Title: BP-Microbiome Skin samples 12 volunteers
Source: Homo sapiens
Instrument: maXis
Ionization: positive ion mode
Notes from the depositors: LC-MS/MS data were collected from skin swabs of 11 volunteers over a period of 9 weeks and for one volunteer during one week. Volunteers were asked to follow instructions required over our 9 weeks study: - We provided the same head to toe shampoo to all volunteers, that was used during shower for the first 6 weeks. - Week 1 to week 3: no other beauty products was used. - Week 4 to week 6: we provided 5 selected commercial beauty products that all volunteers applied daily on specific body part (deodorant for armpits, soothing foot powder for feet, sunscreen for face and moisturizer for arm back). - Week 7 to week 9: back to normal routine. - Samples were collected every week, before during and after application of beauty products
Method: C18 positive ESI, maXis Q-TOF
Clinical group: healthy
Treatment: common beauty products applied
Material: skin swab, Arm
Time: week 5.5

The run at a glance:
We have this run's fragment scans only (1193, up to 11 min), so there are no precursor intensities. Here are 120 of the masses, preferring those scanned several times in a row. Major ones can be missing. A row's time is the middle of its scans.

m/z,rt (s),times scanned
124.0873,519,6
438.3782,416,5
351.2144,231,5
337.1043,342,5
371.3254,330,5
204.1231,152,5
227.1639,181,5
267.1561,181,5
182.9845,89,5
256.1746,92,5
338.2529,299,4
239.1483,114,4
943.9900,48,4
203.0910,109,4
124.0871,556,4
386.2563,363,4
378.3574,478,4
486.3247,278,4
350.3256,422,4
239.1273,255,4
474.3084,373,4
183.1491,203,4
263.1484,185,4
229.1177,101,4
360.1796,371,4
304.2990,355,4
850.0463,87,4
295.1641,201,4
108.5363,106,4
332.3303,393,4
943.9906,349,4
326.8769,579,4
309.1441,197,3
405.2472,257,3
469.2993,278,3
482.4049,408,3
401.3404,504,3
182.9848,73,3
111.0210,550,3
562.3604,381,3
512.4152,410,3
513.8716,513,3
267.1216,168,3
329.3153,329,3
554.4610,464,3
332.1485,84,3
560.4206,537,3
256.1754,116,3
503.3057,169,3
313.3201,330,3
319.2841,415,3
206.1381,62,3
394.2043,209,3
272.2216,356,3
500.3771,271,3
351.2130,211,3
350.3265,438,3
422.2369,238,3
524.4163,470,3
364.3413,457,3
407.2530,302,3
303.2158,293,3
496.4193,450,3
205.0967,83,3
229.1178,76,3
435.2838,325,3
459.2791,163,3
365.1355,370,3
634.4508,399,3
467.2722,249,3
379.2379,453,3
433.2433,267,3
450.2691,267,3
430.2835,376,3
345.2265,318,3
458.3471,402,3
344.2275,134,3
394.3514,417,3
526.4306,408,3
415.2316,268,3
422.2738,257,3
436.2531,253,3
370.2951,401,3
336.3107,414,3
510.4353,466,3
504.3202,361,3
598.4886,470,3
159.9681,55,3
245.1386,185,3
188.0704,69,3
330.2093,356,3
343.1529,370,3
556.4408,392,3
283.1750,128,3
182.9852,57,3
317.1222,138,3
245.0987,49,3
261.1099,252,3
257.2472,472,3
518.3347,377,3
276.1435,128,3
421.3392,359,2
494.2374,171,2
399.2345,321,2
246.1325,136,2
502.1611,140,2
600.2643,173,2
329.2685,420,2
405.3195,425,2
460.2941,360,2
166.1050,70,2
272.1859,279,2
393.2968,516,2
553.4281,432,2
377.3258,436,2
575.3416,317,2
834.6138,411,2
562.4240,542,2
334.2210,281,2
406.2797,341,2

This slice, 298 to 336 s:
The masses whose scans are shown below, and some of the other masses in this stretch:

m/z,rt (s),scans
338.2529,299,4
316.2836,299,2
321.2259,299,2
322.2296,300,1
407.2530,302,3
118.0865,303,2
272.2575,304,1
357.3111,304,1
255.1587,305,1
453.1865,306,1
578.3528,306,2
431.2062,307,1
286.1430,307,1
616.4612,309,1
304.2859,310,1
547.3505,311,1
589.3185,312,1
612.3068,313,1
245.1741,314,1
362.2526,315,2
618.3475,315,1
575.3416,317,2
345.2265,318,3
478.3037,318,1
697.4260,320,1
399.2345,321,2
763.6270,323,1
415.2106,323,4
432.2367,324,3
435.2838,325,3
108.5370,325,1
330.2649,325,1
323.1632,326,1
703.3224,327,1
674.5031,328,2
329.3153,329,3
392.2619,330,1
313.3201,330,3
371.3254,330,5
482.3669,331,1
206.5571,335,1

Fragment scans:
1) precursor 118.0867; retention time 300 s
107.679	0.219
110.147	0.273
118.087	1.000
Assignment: The ion is C5H12NO2+. A better scan would help confirm this.

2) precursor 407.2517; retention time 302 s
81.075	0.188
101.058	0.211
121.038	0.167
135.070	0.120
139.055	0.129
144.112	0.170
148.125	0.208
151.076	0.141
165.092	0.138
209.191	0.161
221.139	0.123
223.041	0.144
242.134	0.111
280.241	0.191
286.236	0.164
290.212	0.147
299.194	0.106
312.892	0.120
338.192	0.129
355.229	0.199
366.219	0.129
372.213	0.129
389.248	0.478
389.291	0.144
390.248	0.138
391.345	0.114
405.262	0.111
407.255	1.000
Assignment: Precursor loses H2O + NH3 to 372.213. Fragments with one fitting formula: 144.112 C6H14N3O+.

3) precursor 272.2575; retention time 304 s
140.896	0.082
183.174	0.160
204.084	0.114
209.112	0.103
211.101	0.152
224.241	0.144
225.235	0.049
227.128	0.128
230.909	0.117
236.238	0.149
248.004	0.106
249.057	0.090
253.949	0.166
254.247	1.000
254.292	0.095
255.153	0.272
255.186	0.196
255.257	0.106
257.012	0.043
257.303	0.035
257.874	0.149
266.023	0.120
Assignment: The ion is C16H34NO2+.

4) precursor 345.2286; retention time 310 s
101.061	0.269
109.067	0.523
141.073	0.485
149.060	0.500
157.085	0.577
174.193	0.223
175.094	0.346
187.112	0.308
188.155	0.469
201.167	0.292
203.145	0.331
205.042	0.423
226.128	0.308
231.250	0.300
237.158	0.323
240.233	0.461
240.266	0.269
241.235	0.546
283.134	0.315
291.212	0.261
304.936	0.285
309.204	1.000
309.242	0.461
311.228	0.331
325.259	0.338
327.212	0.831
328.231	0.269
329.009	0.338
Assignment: Tentative composition C18H33O6+. A better scan would help confirm this. Some main peaks are unassigned, so the spectrum may be mixed.

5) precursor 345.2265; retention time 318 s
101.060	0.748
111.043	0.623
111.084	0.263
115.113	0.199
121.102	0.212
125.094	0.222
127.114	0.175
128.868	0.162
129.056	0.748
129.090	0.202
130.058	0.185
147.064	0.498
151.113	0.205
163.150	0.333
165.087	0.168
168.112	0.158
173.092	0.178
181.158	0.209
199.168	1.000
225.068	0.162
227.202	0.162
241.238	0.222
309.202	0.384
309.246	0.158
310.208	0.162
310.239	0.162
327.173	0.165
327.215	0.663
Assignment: Tentative composition C18H33O6+.

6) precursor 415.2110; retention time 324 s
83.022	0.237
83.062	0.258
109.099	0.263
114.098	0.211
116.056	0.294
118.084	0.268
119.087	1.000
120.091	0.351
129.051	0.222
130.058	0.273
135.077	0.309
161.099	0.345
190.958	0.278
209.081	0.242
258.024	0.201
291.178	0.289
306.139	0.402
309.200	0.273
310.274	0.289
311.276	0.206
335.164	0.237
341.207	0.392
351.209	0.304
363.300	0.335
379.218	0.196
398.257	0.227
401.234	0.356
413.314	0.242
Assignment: The ion is C24H31O6+. A better scan would help confirm this. Some main peaks are unassigned, so the spectrum may be mixed.

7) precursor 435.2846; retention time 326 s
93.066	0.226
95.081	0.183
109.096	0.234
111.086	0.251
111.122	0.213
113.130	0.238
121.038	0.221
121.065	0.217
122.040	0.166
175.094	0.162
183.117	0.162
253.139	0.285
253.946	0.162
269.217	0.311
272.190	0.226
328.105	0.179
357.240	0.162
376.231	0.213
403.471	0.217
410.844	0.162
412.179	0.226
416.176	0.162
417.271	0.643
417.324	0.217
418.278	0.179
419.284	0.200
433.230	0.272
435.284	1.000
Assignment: Tentative composition C24H39N2O5+. A better scan would help confirm this. Some main peaks are unassigned, so the spectrum may be mixed.

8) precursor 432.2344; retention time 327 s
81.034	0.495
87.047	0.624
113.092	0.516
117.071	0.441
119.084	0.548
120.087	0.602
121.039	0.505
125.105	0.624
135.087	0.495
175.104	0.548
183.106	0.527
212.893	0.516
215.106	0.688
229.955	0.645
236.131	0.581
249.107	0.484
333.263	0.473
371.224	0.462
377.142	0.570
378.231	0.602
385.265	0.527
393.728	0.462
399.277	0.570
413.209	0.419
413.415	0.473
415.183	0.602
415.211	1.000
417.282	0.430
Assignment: Tentative composition C24H34NO6+. A better scan would help confirm this. Some main peaks are unassigned, so the spectrum may be mixed.

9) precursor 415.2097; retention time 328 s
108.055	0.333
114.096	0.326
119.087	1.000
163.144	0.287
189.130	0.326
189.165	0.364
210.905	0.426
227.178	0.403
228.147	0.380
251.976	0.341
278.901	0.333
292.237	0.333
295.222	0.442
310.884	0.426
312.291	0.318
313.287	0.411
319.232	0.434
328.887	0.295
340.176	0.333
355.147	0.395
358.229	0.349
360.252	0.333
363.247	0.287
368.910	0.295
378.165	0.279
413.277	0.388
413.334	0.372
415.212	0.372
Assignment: Tentative composition C24H31O6+. A better scan would help confirm this. Some main peaks are unassigned, so the spectrum may be mixed.

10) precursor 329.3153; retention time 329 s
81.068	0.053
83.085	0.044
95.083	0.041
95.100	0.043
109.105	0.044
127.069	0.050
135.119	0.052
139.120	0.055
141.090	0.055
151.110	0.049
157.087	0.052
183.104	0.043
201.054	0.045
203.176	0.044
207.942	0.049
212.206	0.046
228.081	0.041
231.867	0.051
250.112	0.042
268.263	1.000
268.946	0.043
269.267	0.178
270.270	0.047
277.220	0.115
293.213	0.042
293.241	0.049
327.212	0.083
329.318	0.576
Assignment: Likely formula C19H40N2O2 ([M+H]+, ion C19H41N2O2+).
Fragment ions:
  83.085 C6H11+
  141.090 C8H13O2+
  151.110 C10H15O+
  203.176 C10H23N2O2+
  268.263 C17H34NO+ (C2H7NO lost)
  329.318 C19H41N2O2+ (precursor)

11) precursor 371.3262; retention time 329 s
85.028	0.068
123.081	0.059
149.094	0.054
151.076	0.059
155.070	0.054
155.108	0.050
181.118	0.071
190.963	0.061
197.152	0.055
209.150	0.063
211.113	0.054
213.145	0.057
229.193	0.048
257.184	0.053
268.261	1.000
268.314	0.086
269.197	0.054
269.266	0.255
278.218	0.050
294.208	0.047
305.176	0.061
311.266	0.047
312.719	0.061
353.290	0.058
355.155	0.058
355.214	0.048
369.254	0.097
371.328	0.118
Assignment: Tentative composition C21H43N2O3+. A better scan would help confirm this.
Fragment ions:
  85.028 C4H5O2+
  123.081 C8H11O+
  151.076 C9H11O2+
  155.070 C8H11O3+
  155.108 C9H15O2+
  197.152 C12H21O2+
  229.193 C12H25N2O2+
  257.184 C13H25N2O3+
  268.261 C17H34NO+
  371.328 C21H43N2O3+ (precursor)

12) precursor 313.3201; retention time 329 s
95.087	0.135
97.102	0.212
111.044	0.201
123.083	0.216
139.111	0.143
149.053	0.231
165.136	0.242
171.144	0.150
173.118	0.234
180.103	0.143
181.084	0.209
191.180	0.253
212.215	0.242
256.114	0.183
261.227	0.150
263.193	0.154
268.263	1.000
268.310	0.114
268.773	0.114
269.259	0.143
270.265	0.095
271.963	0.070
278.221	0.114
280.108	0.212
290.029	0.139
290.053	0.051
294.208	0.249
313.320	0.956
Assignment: Tentative composition C19H41N2O+. A better scan would help confirm this. Some main peaks are unassigned, so the spectrum may be mixed.

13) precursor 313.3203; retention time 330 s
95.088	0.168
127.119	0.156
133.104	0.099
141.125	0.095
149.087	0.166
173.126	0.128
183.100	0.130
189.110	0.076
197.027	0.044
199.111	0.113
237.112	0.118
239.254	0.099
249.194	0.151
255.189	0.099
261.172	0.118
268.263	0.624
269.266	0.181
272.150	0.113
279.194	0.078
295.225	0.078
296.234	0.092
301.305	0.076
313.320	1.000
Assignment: Tentative composition C19H41N2O+. A better scan would help confirm this.

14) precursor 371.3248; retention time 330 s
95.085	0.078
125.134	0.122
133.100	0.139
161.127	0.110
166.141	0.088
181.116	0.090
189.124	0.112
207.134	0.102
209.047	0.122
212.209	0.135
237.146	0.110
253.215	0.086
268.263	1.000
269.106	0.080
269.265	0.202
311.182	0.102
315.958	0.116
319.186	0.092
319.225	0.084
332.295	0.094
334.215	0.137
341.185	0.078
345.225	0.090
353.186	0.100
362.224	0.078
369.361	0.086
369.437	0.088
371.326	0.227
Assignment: Tentative composition C21H43N2O3+. A better scan would help confirm this.
Fragment ions:
  95.085 C7H11+
  125.134 C9H17+
  133.100 C10H13+
  189.124 C8H17N2O3+
  253.215 C16H29O2+
  268.263 C17H34NO+
  371.326 C21H43N2O3+ (precursor)

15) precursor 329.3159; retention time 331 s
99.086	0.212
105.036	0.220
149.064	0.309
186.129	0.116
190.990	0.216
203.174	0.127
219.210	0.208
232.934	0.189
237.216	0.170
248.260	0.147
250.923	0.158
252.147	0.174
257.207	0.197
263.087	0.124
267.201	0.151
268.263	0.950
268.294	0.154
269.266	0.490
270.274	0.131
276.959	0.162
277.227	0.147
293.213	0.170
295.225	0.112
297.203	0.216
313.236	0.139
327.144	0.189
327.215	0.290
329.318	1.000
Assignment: The ion is C19H41N2O2+. A better scan would help confirm this. Some main peaks are unassigned, so the spectrum may be mixed.

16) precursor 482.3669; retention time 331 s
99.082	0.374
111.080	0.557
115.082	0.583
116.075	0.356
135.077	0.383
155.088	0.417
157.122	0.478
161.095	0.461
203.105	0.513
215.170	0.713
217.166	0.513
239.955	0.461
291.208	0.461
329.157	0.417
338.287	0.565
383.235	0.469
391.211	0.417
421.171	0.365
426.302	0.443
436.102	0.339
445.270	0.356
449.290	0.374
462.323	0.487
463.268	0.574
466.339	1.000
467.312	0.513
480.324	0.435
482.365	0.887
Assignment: The ion is C24H52NO8+. A better scan would help confirm this. Some main peaks are unassigned, so the spectrum may be mixed.

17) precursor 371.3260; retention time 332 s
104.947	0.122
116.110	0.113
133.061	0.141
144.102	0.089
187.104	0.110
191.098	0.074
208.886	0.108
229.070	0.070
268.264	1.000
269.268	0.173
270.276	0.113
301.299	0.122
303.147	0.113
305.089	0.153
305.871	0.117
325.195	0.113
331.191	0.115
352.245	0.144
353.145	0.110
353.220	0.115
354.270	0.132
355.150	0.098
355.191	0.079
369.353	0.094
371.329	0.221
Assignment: Tentative composition C21H43N2O3+. A better scan would help confirm this. Some main peaks are unassigned, so the spectrum may be mixed.

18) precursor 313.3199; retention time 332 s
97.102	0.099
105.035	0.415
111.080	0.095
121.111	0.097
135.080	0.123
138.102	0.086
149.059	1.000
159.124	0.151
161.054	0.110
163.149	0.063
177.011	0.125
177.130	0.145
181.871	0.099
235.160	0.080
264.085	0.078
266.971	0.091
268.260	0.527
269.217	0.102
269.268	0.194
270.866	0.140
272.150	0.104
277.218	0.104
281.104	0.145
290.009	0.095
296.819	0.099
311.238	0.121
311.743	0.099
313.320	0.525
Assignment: The ion is C19H41N2O+. A better scan would help confirm this. Some main peaks are unassigned, so the spectrum may be mixed.

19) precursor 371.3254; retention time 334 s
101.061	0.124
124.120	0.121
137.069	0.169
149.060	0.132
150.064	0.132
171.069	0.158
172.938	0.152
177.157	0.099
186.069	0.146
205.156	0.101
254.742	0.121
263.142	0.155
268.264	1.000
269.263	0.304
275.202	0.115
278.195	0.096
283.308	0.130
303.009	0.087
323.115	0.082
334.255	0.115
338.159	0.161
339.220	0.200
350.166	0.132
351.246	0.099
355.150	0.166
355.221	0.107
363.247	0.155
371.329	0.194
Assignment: Tentative composition C21H43N2O3+. A better scan would help confirm this. Some main peaks are unassigned, so the spectrum may be mixed.

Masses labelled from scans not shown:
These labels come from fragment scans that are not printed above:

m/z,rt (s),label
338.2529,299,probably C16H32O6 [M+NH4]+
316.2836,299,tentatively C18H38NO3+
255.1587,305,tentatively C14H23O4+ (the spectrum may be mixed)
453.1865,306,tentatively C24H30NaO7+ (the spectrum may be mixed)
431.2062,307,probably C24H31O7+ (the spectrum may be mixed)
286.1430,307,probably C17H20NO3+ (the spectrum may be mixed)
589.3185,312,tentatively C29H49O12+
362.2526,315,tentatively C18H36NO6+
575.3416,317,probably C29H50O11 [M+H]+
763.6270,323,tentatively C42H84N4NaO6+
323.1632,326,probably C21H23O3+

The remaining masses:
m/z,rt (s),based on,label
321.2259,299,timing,probably [M+H]+ of the molecule that gives 338.2529 (C16H32O6)
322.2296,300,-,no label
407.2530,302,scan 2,no label
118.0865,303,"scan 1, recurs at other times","probably C5H12NO2+ (perhaps background, or a peak's tail)"
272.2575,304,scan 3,probably C16H34NO2+
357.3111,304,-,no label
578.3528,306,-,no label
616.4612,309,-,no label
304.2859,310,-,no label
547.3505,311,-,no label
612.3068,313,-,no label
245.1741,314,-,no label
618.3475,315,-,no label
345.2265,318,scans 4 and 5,tentatively C18H33O6+ (the spectrum may be mixed)
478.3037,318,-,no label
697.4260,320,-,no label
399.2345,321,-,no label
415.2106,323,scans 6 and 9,probably C24H31O6+ (the spectrum may be mixed)
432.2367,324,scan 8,tentatively C24H34NO6+ (the spectrum may be mixed)
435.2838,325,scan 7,tentatively C24H39N2O5+ (the spectrum may be mixed)
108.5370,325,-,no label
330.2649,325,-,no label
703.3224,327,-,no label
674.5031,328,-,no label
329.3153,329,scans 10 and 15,probably C19H40N2O2 [M+H]+
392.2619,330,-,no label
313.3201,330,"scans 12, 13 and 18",tentatively C19H41N2O+ (the spectrum may be mixed)
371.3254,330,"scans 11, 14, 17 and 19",tentatively C21H43N2O3+
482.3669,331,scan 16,probably C24H52NO8+ (the spectrum may be mixed)
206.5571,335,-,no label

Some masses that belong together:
- At 299 s, 2 masses probably come from one molecule, C16H32O6: 338.2529 [M+NH4]+ and 321.2259 [M+H]+.